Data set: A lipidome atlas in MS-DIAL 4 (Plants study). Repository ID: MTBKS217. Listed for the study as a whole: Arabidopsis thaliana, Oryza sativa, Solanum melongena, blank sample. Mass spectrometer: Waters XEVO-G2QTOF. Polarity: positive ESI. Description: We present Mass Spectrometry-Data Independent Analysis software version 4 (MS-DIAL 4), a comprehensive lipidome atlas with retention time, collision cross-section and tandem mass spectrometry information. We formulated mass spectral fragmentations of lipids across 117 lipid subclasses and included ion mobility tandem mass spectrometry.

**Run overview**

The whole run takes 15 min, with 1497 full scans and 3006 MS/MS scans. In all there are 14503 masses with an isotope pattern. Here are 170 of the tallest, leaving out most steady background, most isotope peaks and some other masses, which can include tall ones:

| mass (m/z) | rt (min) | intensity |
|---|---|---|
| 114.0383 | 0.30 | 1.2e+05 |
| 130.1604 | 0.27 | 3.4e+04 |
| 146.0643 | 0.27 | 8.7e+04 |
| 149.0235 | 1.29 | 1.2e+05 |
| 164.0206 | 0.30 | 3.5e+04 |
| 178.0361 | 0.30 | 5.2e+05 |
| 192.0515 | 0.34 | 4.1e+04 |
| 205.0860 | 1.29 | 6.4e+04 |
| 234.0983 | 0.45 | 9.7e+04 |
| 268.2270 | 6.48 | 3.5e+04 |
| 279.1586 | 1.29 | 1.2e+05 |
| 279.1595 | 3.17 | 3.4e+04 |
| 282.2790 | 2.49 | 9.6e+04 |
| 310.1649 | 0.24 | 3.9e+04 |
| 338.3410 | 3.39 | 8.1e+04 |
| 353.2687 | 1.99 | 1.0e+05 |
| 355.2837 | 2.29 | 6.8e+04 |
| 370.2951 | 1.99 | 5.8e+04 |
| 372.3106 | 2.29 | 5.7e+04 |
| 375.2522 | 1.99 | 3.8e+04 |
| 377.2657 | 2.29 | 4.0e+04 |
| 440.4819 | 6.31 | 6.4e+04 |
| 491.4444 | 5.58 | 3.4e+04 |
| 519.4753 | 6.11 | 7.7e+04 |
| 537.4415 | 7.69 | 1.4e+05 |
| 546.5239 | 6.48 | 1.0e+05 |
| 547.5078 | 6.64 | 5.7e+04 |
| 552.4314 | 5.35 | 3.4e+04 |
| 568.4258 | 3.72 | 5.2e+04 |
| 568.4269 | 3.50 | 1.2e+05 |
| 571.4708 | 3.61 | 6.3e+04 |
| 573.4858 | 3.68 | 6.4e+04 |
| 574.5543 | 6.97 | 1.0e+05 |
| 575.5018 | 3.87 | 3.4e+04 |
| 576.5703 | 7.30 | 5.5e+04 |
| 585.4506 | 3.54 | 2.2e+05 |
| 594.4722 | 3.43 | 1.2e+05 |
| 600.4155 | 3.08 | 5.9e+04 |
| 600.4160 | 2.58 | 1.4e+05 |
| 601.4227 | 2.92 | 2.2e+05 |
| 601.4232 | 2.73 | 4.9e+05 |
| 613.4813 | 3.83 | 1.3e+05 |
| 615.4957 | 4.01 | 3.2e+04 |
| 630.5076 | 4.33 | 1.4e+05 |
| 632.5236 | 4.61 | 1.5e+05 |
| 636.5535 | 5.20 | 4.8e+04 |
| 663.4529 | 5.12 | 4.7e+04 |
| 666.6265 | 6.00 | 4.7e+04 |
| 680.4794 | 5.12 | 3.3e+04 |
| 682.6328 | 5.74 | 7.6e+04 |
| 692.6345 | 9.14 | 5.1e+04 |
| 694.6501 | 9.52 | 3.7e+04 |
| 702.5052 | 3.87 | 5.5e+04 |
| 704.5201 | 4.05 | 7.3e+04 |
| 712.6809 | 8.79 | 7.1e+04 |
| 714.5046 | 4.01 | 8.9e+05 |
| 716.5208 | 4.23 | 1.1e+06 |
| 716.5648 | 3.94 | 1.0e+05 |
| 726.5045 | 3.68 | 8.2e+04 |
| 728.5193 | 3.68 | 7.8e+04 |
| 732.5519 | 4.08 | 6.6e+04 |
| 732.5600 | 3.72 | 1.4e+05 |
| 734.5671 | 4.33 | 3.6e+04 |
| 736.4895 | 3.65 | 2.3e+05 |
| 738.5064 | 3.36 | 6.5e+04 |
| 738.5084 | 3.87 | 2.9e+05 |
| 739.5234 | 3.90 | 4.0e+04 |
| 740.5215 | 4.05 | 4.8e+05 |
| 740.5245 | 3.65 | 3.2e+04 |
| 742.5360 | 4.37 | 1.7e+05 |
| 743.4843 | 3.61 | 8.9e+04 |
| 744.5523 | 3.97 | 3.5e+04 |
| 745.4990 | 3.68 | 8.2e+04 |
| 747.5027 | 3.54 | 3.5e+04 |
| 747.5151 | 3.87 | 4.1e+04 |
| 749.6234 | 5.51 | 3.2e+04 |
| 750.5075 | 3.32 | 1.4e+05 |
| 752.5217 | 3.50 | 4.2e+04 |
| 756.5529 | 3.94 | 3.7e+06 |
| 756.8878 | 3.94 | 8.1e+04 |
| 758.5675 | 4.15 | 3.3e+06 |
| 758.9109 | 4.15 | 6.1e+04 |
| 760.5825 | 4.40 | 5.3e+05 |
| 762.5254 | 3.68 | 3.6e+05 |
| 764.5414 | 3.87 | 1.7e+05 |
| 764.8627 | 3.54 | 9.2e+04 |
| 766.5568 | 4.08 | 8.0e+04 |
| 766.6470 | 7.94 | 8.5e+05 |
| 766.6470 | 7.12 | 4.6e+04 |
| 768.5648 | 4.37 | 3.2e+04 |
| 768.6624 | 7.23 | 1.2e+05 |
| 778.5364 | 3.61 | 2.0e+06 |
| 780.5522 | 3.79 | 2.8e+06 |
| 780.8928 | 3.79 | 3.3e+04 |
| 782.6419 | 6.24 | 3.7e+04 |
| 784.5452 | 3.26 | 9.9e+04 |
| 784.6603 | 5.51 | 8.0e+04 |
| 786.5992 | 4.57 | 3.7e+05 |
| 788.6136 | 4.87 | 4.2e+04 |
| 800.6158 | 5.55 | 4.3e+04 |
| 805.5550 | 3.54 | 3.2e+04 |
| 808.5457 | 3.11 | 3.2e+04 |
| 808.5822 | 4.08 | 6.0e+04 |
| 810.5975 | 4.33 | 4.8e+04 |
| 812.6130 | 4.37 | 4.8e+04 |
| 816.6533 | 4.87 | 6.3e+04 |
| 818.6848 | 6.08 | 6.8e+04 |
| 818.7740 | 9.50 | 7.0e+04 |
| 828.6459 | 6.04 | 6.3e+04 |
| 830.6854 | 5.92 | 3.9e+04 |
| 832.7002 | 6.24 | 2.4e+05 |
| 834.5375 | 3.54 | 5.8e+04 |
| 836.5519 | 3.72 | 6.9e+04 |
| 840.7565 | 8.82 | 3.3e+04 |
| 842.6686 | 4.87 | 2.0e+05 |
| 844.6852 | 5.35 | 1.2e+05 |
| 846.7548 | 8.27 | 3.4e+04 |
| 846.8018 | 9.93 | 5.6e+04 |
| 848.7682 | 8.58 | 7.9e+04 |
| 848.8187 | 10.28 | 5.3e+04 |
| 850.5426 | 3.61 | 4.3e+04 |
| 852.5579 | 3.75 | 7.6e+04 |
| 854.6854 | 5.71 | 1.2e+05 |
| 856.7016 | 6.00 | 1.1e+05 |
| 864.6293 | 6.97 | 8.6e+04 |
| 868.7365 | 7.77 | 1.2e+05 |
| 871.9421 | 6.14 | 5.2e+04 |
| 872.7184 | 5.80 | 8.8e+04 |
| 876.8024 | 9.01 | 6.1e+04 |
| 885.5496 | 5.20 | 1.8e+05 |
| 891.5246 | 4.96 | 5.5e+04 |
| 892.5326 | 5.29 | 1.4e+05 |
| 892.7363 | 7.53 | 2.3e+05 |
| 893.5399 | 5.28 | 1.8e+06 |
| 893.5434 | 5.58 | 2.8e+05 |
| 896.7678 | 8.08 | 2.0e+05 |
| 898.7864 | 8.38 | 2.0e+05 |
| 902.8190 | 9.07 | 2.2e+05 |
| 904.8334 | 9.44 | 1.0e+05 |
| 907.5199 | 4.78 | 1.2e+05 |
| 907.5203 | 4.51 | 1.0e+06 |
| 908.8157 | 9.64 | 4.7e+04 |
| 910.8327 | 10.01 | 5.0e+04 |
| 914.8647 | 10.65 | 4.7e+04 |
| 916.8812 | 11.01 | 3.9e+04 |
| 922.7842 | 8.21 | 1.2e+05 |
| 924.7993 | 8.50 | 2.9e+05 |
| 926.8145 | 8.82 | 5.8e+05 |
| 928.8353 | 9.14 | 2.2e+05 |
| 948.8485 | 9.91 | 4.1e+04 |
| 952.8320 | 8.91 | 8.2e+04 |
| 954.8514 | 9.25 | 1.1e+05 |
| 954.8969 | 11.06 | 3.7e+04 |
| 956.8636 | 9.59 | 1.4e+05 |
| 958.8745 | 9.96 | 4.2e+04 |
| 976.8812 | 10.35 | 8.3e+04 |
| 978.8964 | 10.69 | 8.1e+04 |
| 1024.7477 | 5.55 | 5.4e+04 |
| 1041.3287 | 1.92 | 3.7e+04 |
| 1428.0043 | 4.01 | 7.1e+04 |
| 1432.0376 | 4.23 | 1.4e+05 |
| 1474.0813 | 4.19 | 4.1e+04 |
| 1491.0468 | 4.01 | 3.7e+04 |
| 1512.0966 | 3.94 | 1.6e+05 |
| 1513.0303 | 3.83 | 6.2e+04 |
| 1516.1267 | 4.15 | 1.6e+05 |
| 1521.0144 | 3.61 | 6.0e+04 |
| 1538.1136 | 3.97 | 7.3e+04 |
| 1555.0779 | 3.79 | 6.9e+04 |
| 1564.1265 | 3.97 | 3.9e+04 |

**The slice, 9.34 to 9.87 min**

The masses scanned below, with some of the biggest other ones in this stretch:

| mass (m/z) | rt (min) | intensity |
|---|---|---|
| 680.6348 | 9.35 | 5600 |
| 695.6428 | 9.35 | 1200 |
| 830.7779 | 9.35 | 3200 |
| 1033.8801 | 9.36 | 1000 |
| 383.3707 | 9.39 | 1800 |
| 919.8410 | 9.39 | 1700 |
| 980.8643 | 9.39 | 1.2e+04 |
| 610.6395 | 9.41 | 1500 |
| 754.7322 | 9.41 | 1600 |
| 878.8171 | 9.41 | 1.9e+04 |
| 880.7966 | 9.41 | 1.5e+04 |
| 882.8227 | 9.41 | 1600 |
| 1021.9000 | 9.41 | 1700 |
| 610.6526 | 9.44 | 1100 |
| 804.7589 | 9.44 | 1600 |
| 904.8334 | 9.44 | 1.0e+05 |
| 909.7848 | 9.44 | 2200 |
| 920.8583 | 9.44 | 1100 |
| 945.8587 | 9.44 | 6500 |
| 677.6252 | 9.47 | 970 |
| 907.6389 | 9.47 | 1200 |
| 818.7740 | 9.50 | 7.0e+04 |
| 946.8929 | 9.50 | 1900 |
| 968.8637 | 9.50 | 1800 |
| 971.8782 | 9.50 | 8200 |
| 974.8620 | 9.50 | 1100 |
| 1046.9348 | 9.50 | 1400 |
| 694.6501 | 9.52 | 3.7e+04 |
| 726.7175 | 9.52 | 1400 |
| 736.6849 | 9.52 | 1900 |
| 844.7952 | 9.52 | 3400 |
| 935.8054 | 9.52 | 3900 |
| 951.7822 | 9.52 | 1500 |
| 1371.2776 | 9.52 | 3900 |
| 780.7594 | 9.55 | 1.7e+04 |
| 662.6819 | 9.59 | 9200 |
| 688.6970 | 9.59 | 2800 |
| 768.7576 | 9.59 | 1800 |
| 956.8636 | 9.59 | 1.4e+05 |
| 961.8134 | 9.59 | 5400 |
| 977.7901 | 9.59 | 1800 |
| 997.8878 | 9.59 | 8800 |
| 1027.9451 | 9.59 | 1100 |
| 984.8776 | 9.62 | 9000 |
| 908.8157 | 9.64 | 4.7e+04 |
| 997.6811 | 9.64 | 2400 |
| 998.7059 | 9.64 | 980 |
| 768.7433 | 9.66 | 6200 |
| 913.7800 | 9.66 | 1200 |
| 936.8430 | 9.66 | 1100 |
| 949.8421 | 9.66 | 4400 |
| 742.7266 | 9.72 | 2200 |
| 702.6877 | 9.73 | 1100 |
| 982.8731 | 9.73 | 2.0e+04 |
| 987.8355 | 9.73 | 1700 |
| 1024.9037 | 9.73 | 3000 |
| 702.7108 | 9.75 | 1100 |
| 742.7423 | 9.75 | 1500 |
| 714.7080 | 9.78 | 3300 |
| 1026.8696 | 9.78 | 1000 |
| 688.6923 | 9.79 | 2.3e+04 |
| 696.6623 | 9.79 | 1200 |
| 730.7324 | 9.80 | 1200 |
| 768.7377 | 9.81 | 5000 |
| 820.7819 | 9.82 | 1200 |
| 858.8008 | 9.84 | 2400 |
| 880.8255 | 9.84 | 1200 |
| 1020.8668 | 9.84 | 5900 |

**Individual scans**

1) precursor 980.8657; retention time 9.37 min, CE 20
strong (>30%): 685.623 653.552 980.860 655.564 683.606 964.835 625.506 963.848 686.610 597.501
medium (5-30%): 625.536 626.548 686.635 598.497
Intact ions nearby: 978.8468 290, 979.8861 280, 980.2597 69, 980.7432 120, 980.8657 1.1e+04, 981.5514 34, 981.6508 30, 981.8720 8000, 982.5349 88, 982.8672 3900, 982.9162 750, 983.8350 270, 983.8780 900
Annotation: The ion is C63H114NO6+. Confidence 0.95.
Peaks:
m/z 625.536 C38H73O6+
m/z 626.548 C41H72NO3+
m/z 653.552 C43H73O4+
m/z 655.564 C43H75O4+
m/z 686.610 C44H80NO4+
m/z 964.835 C62H110NO6+ (CH4 lost)
m/z 980.860 C63H114NO6+ precursor

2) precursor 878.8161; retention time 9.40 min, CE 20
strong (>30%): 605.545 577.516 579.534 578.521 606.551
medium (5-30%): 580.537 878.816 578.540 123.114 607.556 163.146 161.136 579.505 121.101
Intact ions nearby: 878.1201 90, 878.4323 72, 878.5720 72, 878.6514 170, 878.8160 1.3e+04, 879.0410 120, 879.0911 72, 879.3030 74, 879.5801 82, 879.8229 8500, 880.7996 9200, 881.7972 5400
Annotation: [M+NH4]+ of TG 52:1, C55H104O6 (rule-based lipid annotation).
Peaks:
m/z 577.516 C37H69O4+
m/z 579.534 C37H71O4+
m/z 605.545 C39H73O4+
m/z 878.816 C55H108NO6+ precursor

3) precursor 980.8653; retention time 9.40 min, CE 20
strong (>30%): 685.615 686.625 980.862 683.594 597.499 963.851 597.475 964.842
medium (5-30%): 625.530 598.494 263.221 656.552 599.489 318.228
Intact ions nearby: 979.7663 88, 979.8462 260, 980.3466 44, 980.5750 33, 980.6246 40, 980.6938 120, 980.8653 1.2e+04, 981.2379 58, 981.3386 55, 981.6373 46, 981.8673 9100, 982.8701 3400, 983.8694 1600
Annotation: The ion is C63H114NO6+. Confidence 0.95.
Peaks:
m/z 263.221 C14H31O4+
m/z 318.228 C16H32NO5+
m/z 683.594 C45H79O4+
m/z 685.615 C45H81O4+
m/z 686.625 C41H84NO6+
m/z 980.862 C63H114NO6+ precursor

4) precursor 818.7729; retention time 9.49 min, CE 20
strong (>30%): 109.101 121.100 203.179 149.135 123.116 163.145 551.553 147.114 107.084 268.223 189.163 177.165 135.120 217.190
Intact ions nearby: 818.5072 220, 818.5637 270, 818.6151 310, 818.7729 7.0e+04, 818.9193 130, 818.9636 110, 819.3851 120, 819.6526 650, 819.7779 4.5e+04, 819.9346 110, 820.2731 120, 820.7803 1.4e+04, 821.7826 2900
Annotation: Small ions: 109.101 C8H13+.

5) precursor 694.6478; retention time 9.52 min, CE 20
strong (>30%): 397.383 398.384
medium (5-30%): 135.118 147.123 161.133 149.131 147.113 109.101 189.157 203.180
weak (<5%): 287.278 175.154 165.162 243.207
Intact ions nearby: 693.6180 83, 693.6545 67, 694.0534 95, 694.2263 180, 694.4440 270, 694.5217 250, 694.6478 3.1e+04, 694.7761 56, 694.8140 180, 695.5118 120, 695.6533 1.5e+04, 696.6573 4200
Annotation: Tentatively SE 29:1/18:2, CCCCCC=CCC=CCCCCCCCC(=O)OC1CCC2(C)C(=CCC3C2CCC2(C)C(C(C)CCC(CC)C(C)C)CCC32)C1 or a related isomer (C47H80O2, [M+NH4]+). This scan alone may not settle the call. Confidence 0.51.
Peaks:
m/z 109.101 C8H13+
m/z 161.133 C12H17+
m/z 203.180 C15H23+
m/z 397.383 C29H49+

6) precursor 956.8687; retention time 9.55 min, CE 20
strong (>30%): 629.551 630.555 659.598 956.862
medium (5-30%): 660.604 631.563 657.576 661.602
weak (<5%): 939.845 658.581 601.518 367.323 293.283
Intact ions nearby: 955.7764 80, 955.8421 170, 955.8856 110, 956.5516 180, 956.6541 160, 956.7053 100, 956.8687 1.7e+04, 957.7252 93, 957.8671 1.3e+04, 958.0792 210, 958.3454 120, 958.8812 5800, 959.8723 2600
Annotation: C61H114NO6+; most likely C61H110O6 as [M+NH4]+. No structure assigned. Confidence 0.97.
Peaks:
m/z 629.551 C41H73O4+
m/z 631.563 C41H75O4+
m/z 657.576 C43H77O4+
m/z 659.598 C43H79O4+
m/z 956.862 C61H114NO6+ precursor

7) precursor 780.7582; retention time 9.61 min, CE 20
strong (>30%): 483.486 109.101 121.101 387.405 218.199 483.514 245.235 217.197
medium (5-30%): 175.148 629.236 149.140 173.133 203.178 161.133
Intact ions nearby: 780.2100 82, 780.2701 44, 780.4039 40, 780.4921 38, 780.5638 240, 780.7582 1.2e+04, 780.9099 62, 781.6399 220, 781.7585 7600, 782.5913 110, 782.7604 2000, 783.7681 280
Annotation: Small ions: 173.133 C13H17+, 161.133 C12H17+, 149.140 C5H17N4O+, 109.101 C8H13+.

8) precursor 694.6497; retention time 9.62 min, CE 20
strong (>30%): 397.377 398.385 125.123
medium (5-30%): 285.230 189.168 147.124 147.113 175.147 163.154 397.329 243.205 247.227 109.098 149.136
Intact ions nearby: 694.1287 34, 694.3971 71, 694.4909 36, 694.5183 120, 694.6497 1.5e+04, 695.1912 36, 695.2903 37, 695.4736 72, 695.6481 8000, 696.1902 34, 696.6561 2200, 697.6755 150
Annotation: The ion is C47H84NO2+. Some main peaks are unassigned, so the spectrum may be mixed.

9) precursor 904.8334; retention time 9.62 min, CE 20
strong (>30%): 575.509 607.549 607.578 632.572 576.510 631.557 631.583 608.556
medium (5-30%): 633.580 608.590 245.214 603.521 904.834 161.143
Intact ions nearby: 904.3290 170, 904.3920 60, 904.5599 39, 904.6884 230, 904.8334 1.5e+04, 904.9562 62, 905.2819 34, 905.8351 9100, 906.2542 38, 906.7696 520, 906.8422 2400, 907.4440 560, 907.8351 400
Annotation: Best ion formula, uncertain: C57H110NO6+. Confidence 0.80. Likely class: Glycerolipids.
Peaks:
m/z 608.556 C38H74NO4+
m/z 631.583 C38H79O6+
m/z 633.580 C41H77O4+
m/z 904.834 C57H110NO6+ precursor

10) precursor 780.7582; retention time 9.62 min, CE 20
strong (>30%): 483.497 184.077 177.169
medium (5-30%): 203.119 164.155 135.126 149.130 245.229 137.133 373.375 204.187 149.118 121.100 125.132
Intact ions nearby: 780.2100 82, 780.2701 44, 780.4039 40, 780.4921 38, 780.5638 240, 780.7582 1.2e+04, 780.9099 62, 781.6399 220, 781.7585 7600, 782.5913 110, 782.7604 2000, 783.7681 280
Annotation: Small ions: 137.133 C10H17+, 125.132 C9H17+.

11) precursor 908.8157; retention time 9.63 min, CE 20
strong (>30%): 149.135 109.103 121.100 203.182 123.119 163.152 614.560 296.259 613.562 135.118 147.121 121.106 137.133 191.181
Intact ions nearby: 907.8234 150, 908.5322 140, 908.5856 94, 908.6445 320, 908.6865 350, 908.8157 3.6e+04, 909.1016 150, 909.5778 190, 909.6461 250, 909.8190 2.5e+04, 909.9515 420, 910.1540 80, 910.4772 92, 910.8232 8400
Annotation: Best ion formula, uncertain: C63H106NO2+. This scan alone may not settle the call. Some main peaks are unassigned, so the spectrum may be mixed.

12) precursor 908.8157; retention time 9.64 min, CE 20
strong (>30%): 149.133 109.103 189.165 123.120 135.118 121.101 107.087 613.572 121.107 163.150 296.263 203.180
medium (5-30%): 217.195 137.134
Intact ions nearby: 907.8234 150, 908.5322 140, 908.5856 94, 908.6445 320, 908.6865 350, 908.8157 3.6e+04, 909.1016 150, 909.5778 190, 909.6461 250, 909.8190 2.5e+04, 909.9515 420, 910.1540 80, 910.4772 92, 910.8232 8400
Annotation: Best ion formula, uncertain: C63H106NO2+. This scan alone may not settle the call.

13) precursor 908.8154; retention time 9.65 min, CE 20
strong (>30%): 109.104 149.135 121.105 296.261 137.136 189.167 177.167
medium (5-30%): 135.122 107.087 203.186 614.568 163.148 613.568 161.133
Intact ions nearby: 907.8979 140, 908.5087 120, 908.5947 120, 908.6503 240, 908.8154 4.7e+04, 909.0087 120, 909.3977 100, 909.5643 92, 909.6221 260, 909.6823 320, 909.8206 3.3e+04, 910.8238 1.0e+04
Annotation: Best ion formula, uncertain: C63H106NO2+. This scan alone may not settle the call. Some main peaks are unassigned, so the spectrum may be mixed.

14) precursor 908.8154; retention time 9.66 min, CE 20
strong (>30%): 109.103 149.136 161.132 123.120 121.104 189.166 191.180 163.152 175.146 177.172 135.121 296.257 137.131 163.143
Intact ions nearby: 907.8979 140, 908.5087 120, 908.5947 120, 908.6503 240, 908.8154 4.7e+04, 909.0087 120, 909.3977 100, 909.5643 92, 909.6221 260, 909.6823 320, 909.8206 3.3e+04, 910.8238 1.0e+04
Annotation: Best ion formula, uncertain: C63H106NO2+. This scan alone may not settle the call. Some main peaks are unassigned, so the spectrum may be mixed.

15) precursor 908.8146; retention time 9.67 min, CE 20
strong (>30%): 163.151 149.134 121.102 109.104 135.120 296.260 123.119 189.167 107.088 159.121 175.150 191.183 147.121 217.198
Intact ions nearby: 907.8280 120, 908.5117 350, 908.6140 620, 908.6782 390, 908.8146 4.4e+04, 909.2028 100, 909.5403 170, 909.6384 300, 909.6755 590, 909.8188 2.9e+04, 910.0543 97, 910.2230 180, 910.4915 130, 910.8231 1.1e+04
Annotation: Best ion formula, uncertain: C63H106NO2+. This scan alone may not settle the call. Some main peaks are unassigned, so the spectrum may be mixed.

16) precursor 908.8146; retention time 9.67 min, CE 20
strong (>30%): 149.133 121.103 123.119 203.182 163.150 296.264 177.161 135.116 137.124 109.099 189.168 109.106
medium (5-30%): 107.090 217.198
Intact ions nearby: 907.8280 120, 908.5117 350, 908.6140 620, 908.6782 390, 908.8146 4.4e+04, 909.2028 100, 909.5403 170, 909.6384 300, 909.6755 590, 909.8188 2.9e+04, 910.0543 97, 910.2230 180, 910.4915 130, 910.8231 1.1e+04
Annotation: Best ion formula, uncertain: C63H106NO2+. This scan alone may not settle the call. Some main peaks are unassigned, so the spectrum may be mixed.

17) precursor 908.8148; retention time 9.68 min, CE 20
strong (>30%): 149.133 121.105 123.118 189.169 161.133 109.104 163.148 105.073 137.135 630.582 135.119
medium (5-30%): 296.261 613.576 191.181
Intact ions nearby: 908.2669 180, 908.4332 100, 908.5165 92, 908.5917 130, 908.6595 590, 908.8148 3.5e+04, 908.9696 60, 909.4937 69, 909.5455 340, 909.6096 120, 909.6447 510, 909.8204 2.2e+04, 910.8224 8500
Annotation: Best ion formula, uncertain: C63H106NO2+. This scan alone may not settle the call. Some main peaks are unassigned, so the spectrum may be mixed.

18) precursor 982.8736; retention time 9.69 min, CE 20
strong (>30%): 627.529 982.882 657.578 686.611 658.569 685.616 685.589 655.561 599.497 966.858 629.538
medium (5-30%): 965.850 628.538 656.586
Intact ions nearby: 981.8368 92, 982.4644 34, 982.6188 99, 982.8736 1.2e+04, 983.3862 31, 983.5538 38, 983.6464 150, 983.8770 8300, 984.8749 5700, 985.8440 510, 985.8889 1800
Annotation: The ion is C63H116NO6+. Confidence 0.96. Likely class: Glycerolipids.
Peaks:
m/z 655.561 C43H75O4+
m/z 656.586 C39H78NO6+
m/z 657.578 C43H77O4+
m/z 685.616 C45H81O4+
m/z 686.611 C44H80NO4+
m/z 965.850 C63H113O6+ (NH3 lost)
m/z 982.882 C63H116NO6+ precursor

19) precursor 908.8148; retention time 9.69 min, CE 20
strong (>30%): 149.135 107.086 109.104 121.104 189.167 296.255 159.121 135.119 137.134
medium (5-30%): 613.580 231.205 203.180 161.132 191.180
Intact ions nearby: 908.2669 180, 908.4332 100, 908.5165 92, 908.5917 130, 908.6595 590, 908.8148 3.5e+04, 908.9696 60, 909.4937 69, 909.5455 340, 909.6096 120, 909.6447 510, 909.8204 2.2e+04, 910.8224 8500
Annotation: Best ion formula, uncertain: C63H106NO2+. This scan alone may not settle the call. Some main peaks are unassigned, so the spectrum may be mixed.

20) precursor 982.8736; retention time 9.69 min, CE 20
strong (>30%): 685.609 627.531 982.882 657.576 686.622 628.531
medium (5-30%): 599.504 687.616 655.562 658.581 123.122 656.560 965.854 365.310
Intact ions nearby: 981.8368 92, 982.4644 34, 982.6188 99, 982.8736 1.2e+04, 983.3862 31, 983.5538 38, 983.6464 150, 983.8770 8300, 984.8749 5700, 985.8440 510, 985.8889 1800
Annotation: The ion is C63H116NO6+. Confidence 0.94. Likely class: Glycerolipids. This scan alone may not settle the call.
Peaks:
m/z 599.504 C39H67O4+
m/z 627.531 C41H71O4+
m/z 628.531 C40H70NO4+
m/z 655.562 C43H75O4+
m/z 656.560 C42H74NO4+
m/z 657.576 C43H77O4+
m/z 685.609 C45H81O4+
m/z 965.854 C63H113O6+ (NH3 lost)
m/z 982.882 C63H116NO6+ precursor

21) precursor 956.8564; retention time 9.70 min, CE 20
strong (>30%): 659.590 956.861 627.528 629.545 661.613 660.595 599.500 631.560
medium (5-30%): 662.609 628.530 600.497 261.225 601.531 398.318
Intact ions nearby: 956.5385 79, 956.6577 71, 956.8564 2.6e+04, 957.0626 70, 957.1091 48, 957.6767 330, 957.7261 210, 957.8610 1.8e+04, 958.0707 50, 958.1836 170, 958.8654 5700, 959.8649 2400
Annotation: The ion is C61H114NO6+. This scan alone may not settle the call. Confidence 0.92.
Peaks:
m/z 599.500 C39H67O4+
m/z 600.497 C38H66NO4+
m/z 629.545 C41H73O4+
m/z 631.560 C41H75O4+
m/z 661.613 C43H81O4+
m/z 662.609 C42H80NO4+
m/z 956.861 C61H114NO6+ precursor

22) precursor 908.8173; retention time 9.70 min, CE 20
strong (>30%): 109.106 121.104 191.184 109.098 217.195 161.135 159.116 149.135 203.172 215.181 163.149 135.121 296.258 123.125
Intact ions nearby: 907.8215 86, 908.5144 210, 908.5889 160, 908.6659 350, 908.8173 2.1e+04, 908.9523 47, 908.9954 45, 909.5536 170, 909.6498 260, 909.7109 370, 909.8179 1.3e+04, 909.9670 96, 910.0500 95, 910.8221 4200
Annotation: Best ion formula, uncertain: C63H106NO2+. This scan alone may not settle the call. Some main peaks are unassigned, so the spectrum may be mixed.

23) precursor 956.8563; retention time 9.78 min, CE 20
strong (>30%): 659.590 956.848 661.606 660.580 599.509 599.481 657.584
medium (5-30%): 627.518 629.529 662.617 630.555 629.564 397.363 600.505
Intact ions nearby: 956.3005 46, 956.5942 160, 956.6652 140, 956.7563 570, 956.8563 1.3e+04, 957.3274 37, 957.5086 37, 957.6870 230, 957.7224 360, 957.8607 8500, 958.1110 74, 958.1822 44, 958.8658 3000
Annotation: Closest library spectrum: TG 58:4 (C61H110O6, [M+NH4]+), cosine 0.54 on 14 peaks; too weak to name it.

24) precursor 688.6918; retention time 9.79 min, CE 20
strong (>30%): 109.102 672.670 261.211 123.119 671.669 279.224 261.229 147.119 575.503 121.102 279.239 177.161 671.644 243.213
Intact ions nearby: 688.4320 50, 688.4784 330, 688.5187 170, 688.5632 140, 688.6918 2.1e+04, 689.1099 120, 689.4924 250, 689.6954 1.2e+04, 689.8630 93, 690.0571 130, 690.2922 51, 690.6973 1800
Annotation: Mass differences fit NH3 to 671.669. Small ions: 109.102 C8H13+.

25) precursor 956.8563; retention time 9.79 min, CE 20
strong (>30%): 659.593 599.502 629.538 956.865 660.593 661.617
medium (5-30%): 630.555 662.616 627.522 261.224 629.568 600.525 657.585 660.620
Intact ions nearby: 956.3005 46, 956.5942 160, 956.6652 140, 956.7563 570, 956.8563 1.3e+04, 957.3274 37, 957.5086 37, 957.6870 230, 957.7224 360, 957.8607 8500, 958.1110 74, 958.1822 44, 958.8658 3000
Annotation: Best ion formula, uncertain: C61H114NO6+. Confidence 0.87. Likely class: Glycerolipids.
Peaks:
m/z 599.502 C39H67O4+
m/z 629.568 C38H77O6+
m/z 657.585 C43H77O4+
m/z 659.593 C43H79O4+
m/z 660.593 C42H78NO4+
m/z 661.617 C43H81O4+
m/z 956.865 C61H114NO6+ precursor

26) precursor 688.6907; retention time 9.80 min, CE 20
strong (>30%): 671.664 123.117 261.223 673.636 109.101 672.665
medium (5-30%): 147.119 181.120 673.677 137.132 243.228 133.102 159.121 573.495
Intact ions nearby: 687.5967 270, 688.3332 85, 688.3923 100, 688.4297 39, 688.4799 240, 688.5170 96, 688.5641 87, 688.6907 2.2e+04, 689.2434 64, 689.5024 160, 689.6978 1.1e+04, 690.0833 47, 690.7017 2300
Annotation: Mass differences fit NH3 to 671.664. Ranked ion formulas (unconfirmed): C46H90NO2+, score 0.65. Top candidate: [M+NH4]+ of C46H86O2. Assuming C46H90NO2+: assigned product ions: 671.664 C46H87O2+, 261.223 C18H29O+, 137.132 C10H17+, 133.102 C10H13+, 123.117 C9H15+, 109.101 C8H13+.

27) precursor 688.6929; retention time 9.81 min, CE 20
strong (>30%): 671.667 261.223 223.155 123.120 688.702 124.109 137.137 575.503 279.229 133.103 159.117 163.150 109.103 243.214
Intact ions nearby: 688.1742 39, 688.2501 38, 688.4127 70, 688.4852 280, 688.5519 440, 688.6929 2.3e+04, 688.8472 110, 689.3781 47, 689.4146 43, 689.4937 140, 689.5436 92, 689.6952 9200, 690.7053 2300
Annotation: Mass differences fit NH3 to 671.667. Small ions: 159.117 C12H15+.

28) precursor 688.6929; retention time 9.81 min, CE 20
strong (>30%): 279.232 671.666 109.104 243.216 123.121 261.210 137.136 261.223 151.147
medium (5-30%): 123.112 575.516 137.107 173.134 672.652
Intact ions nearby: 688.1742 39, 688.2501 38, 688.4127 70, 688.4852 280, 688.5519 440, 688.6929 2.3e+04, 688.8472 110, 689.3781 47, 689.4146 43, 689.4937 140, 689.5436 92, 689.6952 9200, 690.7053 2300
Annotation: Mass differences fit NH3 to 671.666. Small ions: 137.107 C8H13N2+.

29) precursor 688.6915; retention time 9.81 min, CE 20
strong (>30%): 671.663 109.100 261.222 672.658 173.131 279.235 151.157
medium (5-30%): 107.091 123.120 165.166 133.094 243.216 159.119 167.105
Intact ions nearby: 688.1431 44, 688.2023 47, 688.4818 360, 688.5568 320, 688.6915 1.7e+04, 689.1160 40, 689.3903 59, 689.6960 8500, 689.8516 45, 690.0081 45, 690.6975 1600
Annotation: Mass differences fit NH3 to 671.663.

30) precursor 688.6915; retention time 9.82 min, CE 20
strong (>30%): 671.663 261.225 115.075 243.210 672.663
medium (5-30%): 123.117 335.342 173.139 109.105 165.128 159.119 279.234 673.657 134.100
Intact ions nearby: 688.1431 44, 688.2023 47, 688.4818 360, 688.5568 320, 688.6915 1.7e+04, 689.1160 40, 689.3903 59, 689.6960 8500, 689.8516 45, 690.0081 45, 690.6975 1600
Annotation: Mass differences fit NH3 to 671.663. Small ions: 123.117 C9H15+.

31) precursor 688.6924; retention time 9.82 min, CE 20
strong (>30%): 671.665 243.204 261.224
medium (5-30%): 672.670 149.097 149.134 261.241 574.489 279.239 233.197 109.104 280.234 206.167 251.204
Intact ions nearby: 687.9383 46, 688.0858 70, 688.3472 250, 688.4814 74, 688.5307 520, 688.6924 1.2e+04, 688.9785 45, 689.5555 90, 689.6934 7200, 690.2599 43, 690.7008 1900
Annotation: Mass differences fit NH3 to 671.665. Small ions: 149.097 C10H13O+.

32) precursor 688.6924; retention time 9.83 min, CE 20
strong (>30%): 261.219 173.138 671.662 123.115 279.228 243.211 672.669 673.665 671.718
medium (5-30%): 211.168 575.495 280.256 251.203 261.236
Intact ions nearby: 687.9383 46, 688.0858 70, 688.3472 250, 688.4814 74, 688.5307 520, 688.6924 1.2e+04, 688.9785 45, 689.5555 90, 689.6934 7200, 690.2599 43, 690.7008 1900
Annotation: Small ions: 173.138 C7H17N4O+.

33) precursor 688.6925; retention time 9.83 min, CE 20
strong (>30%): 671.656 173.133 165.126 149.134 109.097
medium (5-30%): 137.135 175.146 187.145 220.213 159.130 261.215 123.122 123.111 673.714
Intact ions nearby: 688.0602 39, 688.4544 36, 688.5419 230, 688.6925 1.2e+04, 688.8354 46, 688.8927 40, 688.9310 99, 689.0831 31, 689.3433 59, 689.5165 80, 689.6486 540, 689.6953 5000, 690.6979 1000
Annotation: Small ions: 173.133 C13H17+, 149.134 C11H17+. Ranked ion formulas (unconfirmed): C46H90NO2+, score 0.34.

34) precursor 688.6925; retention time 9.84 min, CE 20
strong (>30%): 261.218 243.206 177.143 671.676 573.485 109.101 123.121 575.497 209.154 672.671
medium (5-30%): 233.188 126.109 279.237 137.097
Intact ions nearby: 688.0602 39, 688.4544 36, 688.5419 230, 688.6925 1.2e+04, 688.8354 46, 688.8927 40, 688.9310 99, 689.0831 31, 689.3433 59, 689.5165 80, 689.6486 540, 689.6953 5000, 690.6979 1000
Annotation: Small ions: 137.097 C9H13O+, 109.101 C8H13+.

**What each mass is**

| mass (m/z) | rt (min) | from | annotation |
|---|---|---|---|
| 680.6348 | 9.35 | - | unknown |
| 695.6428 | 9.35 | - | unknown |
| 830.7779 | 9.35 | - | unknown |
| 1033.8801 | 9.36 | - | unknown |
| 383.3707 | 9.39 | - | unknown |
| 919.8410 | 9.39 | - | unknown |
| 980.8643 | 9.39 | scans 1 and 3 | C63H114NO6+ |
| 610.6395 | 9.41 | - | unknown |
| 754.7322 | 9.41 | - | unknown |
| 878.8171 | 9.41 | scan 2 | TG 52:1, C55H104O6 [M+NH4]+ |
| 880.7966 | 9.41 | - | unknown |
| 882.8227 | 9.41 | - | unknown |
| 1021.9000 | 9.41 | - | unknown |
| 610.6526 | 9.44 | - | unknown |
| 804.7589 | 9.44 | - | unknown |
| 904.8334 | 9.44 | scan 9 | tentatively C57H110NO6+ |
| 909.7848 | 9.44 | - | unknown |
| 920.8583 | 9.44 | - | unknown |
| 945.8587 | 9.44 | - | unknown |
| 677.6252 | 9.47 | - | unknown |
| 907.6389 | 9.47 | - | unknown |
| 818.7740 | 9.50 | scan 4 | unknown |
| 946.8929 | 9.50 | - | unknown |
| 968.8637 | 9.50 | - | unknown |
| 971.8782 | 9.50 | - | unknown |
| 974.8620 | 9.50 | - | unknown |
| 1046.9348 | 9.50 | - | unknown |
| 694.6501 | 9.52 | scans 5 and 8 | tentatively SE 29:1/18:2 or an isomer, C47H80O2 [M+NH4]+ |
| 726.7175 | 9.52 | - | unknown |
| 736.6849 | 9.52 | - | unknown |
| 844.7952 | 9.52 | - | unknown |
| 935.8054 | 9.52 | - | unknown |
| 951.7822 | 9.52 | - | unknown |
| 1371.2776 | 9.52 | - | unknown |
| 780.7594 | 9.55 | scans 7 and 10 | unknown |
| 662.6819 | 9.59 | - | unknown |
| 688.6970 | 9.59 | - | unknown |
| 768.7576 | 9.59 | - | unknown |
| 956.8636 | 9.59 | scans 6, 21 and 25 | probably C61H110O6 [M+NH4]+ |
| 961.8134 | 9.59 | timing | probably [M+Na]+ of the molecule that gives 956.8636 (C61H110O6) |
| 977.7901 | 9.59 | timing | probably [M+K]+ of the molecule that gives 956.8636 (C61H110O6) |
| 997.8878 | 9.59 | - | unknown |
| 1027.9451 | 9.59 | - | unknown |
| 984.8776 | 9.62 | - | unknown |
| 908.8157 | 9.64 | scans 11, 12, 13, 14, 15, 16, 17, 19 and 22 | tentatively C63H106NO2+ (the spectrum may be mixed) |
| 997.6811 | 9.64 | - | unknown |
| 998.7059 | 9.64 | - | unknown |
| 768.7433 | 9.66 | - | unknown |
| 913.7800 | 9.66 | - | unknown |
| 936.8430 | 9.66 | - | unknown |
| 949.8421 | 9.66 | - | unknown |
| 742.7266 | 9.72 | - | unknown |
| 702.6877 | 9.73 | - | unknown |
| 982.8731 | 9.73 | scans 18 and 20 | C63H116NO6+ |
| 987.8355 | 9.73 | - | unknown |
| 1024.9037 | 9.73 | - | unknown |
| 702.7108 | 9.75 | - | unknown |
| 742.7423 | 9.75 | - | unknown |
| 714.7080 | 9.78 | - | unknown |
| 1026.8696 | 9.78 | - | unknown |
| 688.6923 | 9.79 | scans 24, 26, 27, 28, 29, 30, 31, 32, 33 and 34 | unknown |
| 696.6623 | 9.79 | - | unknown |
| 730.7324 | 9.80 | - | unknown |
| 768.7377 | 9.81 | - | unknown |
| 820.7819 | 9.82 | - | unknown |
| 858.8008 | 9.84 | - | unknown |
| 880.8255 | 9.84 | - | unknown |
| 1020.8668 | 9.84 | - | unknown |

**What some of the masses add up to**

- At 9.59 min, 3 masses probably come from one molecule, C61H110O6: 956.8636 [M+NH4]+, 961.8134 [M+Na]+ and 977.7901 [M+K]+.